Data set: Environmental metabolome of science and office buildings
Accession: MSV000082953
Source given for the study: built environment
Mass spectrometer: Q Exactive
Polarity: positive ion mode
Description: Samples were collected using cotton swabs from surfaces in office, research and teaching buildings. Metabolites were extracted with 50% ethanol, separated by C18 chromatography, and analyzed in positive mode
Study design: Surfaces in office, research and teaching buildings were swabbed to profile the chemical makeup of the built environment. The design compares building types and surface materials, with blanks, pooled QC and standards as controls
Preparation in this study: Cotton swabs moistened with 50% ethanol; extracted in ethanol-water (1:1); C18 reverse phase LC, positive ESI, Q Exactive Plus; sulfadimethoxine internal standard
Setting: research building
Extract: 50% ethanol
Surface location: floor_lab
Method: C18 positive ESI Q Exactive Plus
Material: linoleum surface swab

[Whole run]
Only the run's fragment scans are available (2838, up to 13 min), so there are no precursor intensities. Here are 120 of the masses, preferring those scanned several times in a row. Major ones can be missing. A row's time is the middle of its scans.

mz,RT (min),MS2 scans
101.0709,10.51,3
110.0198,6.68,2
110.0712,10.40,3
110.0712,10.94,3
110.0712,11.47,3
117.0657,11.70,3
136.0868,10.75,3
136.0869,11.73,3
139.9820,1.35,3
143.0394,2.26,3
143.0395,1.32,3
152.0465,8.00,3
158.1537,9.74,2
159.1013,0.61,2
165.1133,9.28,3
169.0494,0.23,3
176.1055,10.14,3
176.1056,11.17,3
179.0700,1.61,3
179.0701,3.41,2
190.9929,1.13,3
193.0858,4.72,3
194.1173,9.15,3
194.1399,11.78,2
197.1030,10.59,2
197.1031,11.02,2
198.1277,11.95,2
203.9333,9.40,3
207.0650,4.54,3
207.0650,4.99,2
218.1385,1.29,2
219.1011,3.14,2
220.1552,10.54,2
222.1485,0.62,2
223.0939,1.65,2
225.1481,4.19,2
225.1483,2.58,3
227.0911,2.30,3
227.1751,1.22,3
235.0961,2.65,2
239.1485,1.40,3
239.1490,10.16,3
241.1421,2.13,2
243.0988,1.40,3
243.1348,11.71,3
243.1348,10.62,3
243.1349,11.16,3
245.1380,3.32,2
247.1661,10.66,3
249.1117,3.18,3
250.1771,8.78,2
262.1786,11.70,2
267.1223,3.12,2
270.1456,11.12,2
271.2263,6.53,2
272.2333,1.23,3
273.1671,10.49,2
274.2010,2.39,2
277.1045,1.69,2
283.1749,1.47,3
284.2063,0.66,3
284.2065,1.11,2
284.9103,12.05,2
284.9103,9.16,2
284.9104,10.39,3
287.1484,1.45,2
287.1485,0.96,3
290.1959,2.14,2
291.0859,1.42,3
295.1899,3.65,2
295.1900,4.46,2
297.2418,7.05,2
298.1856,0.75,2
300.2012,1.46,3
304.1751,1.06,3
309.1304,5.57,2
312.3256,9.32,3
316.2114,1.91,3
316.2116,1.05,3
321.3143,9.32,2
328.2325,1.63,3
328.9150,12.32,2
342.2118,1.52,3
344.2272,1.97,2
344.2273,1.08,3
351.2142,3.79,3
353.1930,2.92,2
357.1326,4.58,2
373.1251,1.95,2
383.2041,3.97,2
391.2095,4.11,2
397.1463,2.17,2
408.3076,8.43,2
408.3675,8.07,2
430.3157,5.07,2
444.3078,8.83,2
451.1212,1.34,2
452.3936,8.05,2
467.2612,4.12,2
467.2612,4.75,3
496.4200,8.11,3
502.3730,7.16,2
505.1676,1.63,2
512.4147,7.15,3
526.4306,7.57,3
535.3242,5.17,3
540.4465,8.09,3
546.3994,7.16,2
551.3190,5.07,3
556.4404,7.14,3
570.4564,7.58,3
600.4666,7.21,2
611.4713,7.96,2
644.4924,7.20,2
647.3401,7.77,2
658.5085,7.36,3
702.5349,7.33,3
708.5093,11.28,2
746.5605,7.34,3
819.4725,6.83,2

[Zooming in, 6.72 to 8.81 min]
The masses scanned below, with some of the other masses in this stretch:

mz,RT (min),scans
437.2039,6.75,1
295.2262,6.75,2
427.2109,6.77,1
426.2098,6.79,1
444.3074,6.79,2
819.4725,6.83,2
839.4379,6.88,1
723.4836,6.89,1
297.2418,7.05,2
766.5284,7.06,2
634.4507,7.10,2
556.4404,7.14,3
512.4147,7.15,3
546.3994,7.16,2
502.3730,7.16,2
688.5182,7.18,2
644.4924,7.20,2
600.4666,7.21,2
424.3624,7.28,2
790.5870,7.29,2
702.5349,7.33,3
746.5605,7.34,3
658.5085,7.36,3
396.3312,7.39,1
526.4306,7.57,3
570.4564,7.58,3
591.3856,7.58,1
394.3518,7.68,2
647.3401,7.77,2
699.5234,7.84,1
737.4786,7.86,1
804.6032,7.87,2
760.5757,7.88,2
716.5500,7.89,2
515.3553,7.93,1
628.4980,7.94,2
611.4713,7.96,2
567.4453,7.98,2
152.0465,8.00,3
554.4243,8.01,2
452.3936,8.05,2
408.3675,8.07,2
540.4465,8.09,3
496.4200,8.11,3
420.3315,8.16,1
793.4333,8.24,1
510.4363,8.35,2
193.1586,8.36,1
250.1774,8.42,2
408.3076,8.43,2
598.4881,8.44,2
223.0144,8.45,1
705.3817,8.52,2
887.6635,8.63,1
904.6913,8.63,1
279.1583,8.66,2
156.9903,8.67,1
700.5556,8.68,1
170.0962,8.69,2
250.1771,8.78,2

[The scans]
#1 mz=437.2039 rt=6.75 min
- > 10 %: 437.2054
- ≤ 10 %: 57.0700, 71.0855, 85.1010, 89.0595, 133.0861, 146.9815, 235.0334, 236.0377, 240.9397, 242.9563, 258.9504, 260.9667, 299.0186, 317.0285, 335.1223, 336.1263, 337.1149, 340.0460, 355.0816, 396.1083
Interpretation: Low-mass fragments fit 133.0861 C6H13O3+, 89.0595 C4H9O2+, 85.1010 C6H13+, 71.0855 C5H11+, 57.0700 C4H9+. Commonly read as 133.0861 (polyethylene glycol unit), 89.0595 (polyethylene glycol unit), though other structures fit.

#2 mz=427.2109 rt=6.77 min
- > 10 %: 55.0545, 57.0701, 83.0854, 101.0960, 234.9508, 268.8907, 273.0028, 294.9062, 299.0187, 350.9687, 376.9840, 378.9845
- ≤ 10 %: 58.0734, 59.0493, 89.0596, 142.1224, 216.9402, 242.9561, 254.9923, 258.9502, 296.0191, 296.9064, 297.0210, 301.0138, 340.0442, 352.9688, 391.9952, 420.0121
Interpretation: Low-mass fragments fit 142.1224 C8H16NO+, 101.0960 C6H13O+, 89.0596 C4H9O2+, 83.0854 C6H11+, 59.0493 C3H7O+, 57.0701 C4H9+, 55.0545 C4H7+. Candidate ion formulas, none certain: C25H31O6+ 0.22.

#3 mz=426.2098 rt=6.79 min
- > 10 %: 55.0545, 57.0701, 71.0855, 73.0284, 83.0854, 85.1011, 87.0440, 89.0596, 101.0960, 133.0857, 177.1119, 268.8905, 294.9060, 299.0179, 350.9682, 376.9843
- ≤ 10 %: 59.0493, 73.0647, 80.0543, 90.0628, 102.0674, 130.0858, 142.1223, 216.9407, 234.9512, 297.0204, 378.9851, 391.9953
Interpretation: Low-mass fragments fit 142.1223 C8H16NO+, 133.0857 C6H13O3+, 130.0858 C6H12NO2+, 101.0960 C6H13O+, 89.0596 C4H9O2+, 87.0440 C4H7O2+, 85.1011 C6H13+, 83.0854 C6H11+, 73.0647 C4H9O+, 73.0284 C3H5O2+, 71.0855 C5H11+, 59.0493 C3H7O+, 57.0701 C4H9+, 55.0545 C4H7+. Commonly read as 133.0857 (polyethylene glycol unit), 89.0596 (polyethylene glycol unit), though other structures fit.

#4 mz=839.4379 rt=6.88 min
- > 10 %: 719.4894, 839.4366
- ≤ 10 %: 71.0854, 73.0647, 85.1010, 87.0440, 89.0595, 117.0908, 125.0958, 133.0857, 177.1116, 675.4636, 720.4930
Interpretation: Low-mass fragments fit 133.0857 C6H13O3+, 117.0908 C6H13O2+, 89.0595 C4H9O2+, 87.0440 C4H7O2+, 85.1010 C6H13+, 73.0647 C4H9O+, 71.0854 C5H11+. Commonly read as 133.0857 (polyethylene glycol unit), 89.0595 (polyethylene glycol unit), though other structures fit.

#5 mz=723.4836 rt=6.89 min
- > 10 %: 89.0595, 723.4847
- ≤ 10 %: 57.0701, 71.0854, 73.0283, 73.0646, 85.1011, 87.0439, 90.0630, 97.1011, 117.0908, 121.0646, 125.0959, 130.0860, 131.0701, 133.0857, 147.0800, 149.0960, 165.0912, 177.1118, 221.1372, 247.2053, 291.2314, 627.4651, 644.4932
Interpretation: Ion formula probably C35H72NaO13+. Another ion of the same compound would help confirm this. Estimated probability 0.74.
Annotated peaks:
m/z 723.4847 C35H72NaO13+ precursor
m/z 627.4651 C32H67O11+ (loss of C3H5NaO2)
m/z 291.2314 C19H31O2+
m/z 247.2053 C17H27O+
m/z 221.1372 C10H21O5+
m/z 177.1118 C8H17O4+
m/z 165.0912 C10H13O2+
m/z 149.0960 C10H13O+
m/z 147.0800 C10H11O+
m/z 133.0857 C6H13O3+
m/z 131.0701 C6H11O3+
m/z 121.0646 C8H9O+
m/z 117.0908 C6H13O2+
m/z 89.0595 C4H9O2+
m/z 87.0439 C4H7O2+
m/z 85.1011 C6H13+
m/z 73.0646 C4H9O+
m/z 73.0283 C3H5O2+
m/z 71.0854 C5H11+
m/z 57.0701 C4H9+

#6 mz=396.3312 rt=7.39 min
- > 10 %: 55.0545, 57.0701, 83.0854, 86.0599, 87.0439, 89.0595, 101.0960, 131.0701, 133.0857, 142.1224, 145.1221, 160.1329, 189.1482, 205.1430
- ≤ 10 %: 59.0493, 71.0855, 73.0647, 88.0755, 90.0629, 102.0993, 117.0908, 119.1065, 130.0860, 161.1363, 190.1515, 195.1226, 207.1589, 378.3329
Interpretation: Low-mass fragments fit 160.1329 C8H18NO2+, 145.1221 C8H17O2+, 142.1224 C8H16NO+, 133.0857 C6H13O3+, 131.0701 C6H11O3+, 119.1065 C6H15O2+, 117.0908 C6H13O2+, 101.0960 C6H13O+, 89.0595 C4H9O2+, 88.0755 C4H10NO+, 87.0439 C4H7O2+, 86.0599 C4H8NO+, 83.0854 C6H11+, 73.0647 C4H9O+, 57.0701 C4H9+, 55.0545 C4H7+. Commonly read as 89.0595 (polyethylene glycol unit), though other structures fit.

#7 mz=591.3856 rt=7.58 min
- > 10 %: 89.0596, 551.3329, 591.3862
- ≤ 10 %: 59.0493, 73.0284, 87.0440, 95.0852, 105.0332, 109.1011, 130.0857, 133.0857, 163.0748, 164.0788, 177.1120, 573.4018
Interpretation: Ion formula probably C29H60KO9+. Another ion of the same compound would help confirm this. Estimated probability 0.70.
Annotated peaks:
m/z 591.3862 C29H60KO9+ precursor
m/z 177.1120 C8H17O4+
m/z 163.0748 C10H11O2+
m/z 133.0857 C6H13O3+
m/z 109.1011 C8H13+
m/z 105.0332 C7H5O+
m/z 95.0852 C7H11+
m/z 89.0596 C4H9O2+
m/z 87.0440 C4H7O2+
m/z 73.0284 C3H5O2+
m/z 59.0493 C3H7O+

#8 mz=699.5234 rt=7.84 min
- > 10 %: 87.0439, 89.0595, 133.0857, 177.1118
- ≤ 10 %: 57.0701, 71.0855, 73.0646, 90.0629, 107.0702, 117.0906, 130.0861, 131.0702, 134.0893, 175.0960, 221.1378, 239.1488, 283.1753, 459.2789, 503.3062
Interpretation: [M+H]+ of C36H74O12; a weak lead is CCCCCCCCCCCCCCOCCOCCOCCOCCOCCOCCOCCOCCOCCOCCOCCO or something close to it. Estimated probability 0.60. Class: Organooxygen compounds.
Annotated peaks:
m/z 177.1118 C8H17O4+
m/z 133.0857 C6H13O3+
m/z 89.0595 C4H9O2+
m/z 87.0439 C4H7O2+

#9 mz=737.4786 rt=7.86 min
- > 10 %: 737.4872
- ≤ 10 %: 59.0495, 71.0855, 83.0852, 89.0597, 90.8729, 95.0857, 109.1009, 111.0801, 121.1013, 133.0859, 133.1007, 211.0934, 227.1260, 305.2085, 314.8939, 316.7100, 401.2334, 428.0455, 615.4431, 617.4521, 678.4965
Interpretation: Elutes with scan 8, and the two masses fit one molecule, C36H74O12, as [M+H]+ there and [M+K]+ here. Without that clue: Low-mass fragments fit 133.1007 C10H13+, 133.0859 C6H13O3+, 121.1013 C9H13+, 111.0801 C7H11O+, 109.1009 C8H13+, 95.0857 C7H11+, 89.0597 C4H9O2+, 83.0852 C6H11+, 71.0855 C5H11+, 59.0495 C3H7O+. Commonly read as 133.0859 (polyethylene glycol unit), 89.0597 (polyethylene glycol unit), though other structures fit.

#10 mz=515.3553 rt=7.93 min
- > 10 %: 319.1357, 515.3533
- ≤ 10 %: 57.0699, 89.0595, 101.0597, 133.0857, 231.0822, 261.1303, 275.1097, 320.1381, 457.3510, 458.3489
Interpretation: Ion formula probably C26H52NaO8+. Estimated probability 0.51.
Annotated peaks:
m/z 515.3533 C26H52NaO8+ precursor
m/z 319.1357 C12H24NaO8+
m/z 261.1303 C10H22NaO6+
m/z 101.0597 C5H9O2+
m/z 89.0595 C4H9O2+
m/z 57.0699 C4H9+

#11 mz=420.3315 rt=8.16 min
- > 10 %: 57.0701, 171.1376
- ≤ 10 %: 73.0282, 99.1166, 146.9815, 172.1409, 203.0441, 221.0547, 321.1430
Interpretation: [M+NH4]+ of C22H42O6; a weak lead is Triethylene glycol bis(2-ethylhexanoate), CCCCC(CC)C(=O)OCCOCCOCCOC(=O)C(CC)CCCC or something close to it. Estimated probability 0.57.
Annotated peaks:
m/z 171.1376 C10H19O2+
m/z 57.0701 C4H9+
Structure candidates for C22H42O6 [M+NH4]+, most likely first:
35% Triethylene glycol bis(2-ethylhexanoate), CCCCC(CC)C(=O)OCCOCCOCCOC(=O)C(CC)CCCC
4% 2-[2-(2-octanoyloxyethoxy)ethoxy]ethyl octanoate, CCCCCCCC(=O)OCCOCCOCCOC(=O)CCCCCCC
3% CCCC(CCC)C(=O)OCCOCCOCCOC(=O)C(CCC)CCC (in silico)
58% not listed

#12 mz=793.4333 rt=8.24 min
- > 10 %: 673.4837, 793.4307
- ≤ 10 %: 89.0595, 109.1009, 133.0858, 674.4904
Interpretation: Low-mass fragments fit 133.0858 C6H13O3+, 89.0595 C4H9O2+.

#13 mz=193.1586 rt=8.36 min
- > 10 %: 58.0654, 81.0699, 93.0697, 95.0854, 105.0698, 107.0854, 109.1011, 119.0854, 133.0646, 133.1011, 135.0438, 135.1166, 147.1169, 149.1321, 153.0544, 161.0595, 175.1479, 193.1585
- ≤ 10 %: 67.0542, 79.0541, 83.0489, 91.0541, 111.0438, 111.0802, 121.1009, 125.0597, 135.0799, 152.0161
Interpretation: The ion is C13H21O+. Estimated probability 1.00.
Annotated peaks:
m/z 193.1585 C13H21O+ precursor
m/z 175.1479 C13H19+ (loss of H2O)
m/z 149.1321 C11H17+ (loss of C2H4O)
m/z 147.1169 C11H15+ (loss of C2H6O)
m/z 135.1166 C10H15+ (loss of C3H6O)
m/z 135.0799 C9H11O+ (loss of C4H10)
m/z 133.1011 C10H13+ (loss of C3H8O)
m/z 121.1009 C9H13+ (loss of C4H8O)
m/z 119.0854 C9H11+ (loss of C4H10O)
m/z 111.0802 C7H11O+ (loss of C6H10)
m/z 109.1011 C8H13+ (loss of C5H8O)
m/z 107.0854 C8H11+ (loss of C5H10O)
m/z 105.0698 C8H9+ (loss of C5H12O)
m/z 95.0854 C7H11+ (loss of C6H10O)
m/z 93.0697 C7H9+
m/z 91.0541 C7H7+
m/z 83.0489 C5H7O+
m/z 81.0699 C6H9+
m/z 79.0541 C6H7+
m/z 67.0542 C5H7+

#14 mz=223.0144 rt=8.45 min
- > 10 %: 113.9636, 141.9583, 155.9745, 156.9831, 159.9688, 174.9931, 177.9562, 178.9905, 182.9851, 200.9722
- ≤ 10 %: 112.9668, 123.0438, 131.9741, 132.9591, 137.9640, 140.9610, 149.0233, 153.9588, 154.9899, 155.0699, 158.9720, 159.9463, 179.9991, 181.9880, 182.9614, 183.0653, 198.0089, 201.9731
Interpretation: Reads as inorganic or metal-containing ion. Estimated probability 0.80.

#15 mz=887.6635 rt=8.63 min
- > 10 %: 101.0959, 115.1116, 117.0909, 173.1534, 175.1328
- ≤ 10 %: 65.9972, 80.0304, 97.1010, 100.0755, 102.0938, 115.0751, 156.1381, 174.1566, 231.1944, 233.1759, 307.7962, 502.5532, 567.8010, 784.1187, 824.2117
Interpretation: Ion formula probably C46H95O15+. Another ion of the same compound would help confirm this. Estimated probability 0.59.
Annotated peaks:
m/z 231.1944 C13H27O3+
m/z 175.1328 C9H19O3+
m/z 173.1534 C10H21O2+
m/z 117.0909 C6H13O2+
m/z 115.1116 C7H15O+
m/z 101.0959 C6H13O+

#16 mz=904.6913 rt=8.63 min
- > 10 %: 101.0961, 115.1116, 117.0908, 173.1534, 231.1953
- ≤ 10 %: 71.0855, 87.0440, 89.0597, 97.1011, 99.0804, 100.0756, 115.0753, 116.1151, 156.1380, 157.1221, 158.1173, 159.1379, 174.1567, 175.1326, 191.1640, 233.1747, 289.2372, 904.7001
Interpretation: Ion formula probably C46H98NO15+. Estimated probability 0.66. Class: Organooxygen compounds.
Annotated peaks:
m/z 904.7001 C46H98NO15+ precursor
m/z 233.1747 C12H25O4+
m/z 231.1953 C13H27O3+
m/z 175.1326 C9H19O3+
m/z 173.1534 C10H21O2+
m/z 156.1380 C9H18NO+
m/z 117.0908 C6H13O2+
m/z 115.1116 C7H15O+
m/z 101.0961 C6H13O+
Structure candidates for C46H94O15 [M+NH4]+, most likely first:
43% CCCCOCC(C)OCC(C)OCC(C)OCC(C)OCC(C)OCC(C)OCC(C)OCC(C)OCC(C)OCC(C)OCC(C)OCC(C)OCC(C)OCC(C)O
9% CCCCOC(C)COC(C)COC(C)COC(C)COC(C)COC(C)COC(C)COC(C)COC(C)COC(C)COC(C)COC(C)COC(C)COC(C)CO
48% not listed

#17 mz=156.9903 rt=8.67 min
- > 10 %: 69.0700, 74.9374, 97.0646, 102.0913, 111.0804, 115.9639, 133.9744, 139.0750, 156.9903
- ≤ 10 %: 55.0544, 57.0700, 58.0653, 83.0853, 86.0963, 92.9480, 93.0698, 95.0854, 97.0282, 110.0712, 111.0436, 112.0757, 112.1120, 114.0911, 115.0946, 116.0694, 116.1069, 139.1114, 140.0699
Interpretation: Not annotated.

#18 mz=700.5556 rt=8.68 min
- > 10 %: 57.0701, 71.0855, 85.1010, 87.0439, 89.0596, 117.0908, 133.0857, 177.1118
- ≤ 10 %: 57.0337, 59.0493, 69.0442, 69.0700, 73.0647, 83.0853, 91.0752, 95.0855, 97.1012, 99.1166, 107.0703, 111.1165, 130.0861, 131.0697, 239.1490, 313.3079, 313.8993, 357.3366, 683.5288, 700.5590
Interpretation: [M+NH4]+ of C36H74O11; a weak lead is CCCCCCCCCCCCCCCCOCCOCCOCCOCCOCCOCCOCCOCCOCCOCCO or something close to it. Estimated probability 0.52. Class: Organooxygen compounds.
Annotated peaks:
m/z 700.5590 C36H78NO11+ precursor
m/z 177.1118 C8H17O4+
m/z 133.0857 C6H13O3+
m/z 131.0697 C6H11O3+
m/z 117.0908 C6H13O2+
m/z 97.1012 C7H13+
m/z 89.0596 C4H9O2+
m/z 87.0439 C4H7O2+
m/z 85.1010 C6H13+
m/z 83.0853 C6H11+
m/z 73.0647 C4H9O+
m/z 71.0855 C5H11+
m/z 59.0493 C3H7O+
m/z 57.0701 C4H9+
Structure candidates for C36H74O11 [M+NH4]+, most likely first:
40% CCCCCCCCCCCCCCCCOCCOCCOCCOCCOCCOCCOCCOCCOCCOCCO
60% not listed

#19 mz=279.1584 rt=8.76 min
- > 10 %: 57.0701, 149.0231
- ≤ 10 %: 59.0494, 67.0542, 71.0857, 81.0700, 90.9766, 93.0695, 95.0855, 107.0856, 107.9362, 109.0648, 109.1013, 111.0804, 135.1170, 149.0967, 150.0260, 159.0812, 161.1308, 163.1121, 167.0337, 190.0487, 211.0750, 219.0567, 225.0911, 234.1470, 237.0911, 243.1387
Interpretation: [M+H]+ of C16H22O4; a weak lead is Dibutyl phthalate, CCCCOC(=O)c1ccccc1C(=O)OCCCC or something close to it. Estimated probability 0.64. Class: Benzene and substituted derivatives.
Annotated peaks:
m/z 167.0337 C8H7O4+
m/z 149.0231 C8H5O3+
m/z 109.1013 C8H13+
m/z 81.0700 C6H9+
m/z 57.0701 C4H9+

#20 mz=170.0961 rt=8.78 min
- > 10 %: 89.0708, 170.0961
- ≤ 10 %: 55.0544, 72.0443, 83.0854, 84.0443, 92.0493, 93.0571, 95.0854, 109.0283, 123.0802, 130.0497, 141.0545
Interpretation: The ion is C12H12N+.

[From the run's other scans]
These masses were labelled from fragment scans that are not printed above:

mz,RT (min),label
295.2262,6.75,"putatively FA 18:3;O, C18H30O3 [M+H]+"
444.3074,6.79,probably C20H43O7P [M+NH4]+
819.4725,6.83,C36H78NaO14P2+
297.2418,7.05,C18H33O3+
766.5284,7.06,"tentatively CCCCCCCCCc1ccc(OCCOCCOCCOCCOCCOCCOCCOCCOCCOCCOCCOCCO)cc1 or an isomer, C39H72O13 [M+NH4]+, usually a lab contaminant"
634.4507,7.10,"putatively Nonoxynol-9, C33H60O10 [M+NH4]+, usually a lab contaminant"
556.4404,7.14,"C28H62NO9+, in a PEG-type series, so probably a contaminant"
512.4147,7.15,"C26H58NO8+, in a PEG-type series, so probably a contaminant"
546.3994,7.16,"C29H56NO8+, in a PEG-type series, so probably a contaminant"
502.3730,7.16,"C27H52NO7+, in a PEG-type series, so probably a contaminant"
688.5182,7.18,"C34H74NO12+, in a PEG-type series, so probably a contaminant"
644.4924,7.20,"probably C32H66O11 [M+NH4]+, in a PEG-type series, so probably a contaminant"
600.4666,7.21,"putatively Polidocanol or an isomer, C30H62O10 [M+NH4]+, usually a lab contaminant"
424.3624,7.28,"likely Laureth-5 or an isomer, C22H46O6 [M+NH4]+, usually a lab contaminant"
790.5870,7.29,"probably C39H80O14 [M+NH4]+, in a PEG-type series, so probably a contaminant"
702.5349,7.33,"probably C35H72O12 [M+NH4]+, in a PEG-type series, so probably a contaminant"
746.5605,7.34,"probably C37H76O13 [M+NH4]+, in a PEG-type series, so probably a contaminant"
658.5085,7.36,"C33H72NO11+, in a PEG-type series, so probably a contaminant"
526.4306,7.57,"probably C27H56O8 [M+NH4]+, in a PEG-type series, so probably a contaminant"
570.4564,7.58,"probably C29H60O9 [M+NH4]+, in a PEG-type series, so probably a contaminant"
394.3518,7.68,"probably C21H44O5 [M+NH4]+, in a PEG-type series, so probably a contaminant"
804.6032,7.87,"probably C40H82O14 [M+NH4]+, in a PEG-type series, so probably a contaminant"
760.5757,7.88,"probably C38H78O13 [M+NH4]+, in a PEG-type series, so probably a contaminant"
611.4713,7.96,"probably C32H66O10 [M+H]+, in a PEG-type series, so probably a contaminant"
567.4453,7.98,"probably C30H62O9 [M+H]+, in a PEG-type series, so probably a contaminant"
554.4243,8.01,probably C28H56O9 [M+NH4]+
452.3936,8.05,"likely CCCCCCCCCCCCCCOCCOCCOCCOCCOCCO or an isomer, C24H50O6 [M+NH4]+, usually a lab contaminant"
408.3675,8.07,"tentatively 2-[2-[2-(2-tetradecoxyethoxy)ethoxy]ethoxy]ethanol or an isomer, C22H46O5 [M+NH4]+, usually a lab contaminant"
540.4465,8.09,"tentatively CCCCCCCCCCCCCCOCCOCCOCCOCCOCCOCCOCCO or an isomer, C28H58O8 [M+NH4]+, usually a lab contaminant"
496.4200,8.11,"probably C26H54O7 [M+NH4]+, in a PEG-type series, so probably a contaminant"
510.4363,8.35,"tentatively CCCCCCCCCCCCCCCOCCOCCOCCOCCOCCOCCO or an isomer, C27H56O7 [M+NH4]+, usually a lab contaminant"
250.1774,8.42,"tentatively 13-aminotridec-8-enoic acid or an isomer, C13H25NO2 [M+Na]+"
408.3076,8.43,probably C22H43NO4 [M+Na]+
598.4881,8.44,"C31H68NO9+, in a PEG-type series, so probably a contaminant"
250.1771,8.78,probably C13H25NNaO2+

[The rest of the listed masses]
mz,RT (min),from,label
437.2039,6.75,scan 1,unknown
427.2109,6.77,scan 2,unknown
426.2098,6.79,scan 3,unknown
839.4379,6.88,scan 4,unknown
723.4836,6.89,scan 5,tentatively C35H72NaO13+
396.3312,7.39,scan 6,unknown
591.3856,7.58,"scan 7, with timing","probably [M+K]+ of the molecule that gives 570.4564 (C29H60O9), in a PEG-type series, so probably a contaminant"
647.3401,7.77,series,"likely a PEG-type polymer or detergent, in a series 44.026 Da apart in neutral mass"
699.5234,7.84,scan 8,"tentatively CCCCCCCCCCCCCCOCCOCCOCCOCCOCCOCCOCCOCCOCCOCCOCCO or an isomer, C36H74O12 [M+H]+, usually a lab contaminant"
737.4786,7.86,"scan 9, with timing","probably [M+K]+ of the molecule that gives 699.5234 (C36H74O12), usually a lab contaminant"
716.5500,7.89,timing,"probably [M+NH4]+ of the molecule that gives 699.5234 (C36H74O12), usually a lab contaminant"
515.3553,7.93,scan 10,tentatively C26H52NaO8+
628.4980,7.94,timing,"probably [M+NH4]+ of the molecule that gives 611.4713 (C32H66O10), in a PEG-type series, so probably a contaminant"
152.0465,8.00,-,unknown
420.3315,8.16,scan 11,"tentatively Triethylene glycol bis(2-ethylhexanoate) or an isomer, C22H42O6 [M+NH4]+, usually a lab contaminant"
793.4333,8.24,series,"likely a PEG-type polymer or detergent, in a series 44.026 Da apart in neutral mass"
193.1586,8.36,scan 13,C13H21O+
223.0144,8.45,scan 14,probably an inorganic or metal-containing ion
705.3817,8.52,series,"likely a PEG-type polymer or detergent, in a series 44.026 Da apart in neutral mass"
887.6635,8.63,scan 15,tentatively C46H95O15+
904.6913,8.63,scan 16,tentatively C46H98NO15+
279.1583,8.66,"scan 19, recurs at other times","tentatively Dibutyl phthalate or an isomer, C16H22O4 [M+H]+, usually a lab contaminant (perhaps background, or a peak's tail)"
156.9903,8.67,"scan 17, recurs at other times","unknown (perhaps background, or a peak's tail)"
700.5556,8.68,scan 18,"tentatively CCCCCCCCCCCCCCCCOCCOCCOCCOCCOCCOCCOCCOCCOCCOCCO or an isomer, C36H74O11 [M+NH4]+, usually a lab contaminant"
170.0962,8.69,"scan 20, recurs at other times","probably C12H12N+ (perhaps background, or a peak's tail)"

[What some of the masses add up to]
- At 7.58 min, 2 masses probably come from one molecule, C29H60O9, in a PEG-type series, so probably a contaminant: 570.4564 [M+NH4]+ and 591.3856 [M+K]+.
- At 7.84 min, 3 masses probably come from one molecule, tentatively CCCCCCCCCCCCCCOCCOCCOCCOCCOCCOCCOCCOCCOCCOCCOCCO or an isomer (C36H74O12), usually a lab contaminant: 699.5234 [M+H]+, 716.5500 [M+NH4]+ and 737.4786 [M+K]+.
- At 7.96 min, 2 masses probably come from one molecule, C32H66O10, in a PEG-type series, so probably a contaminant: 611.4713 [M+H]+ and 628.4980 [M+NH4]+.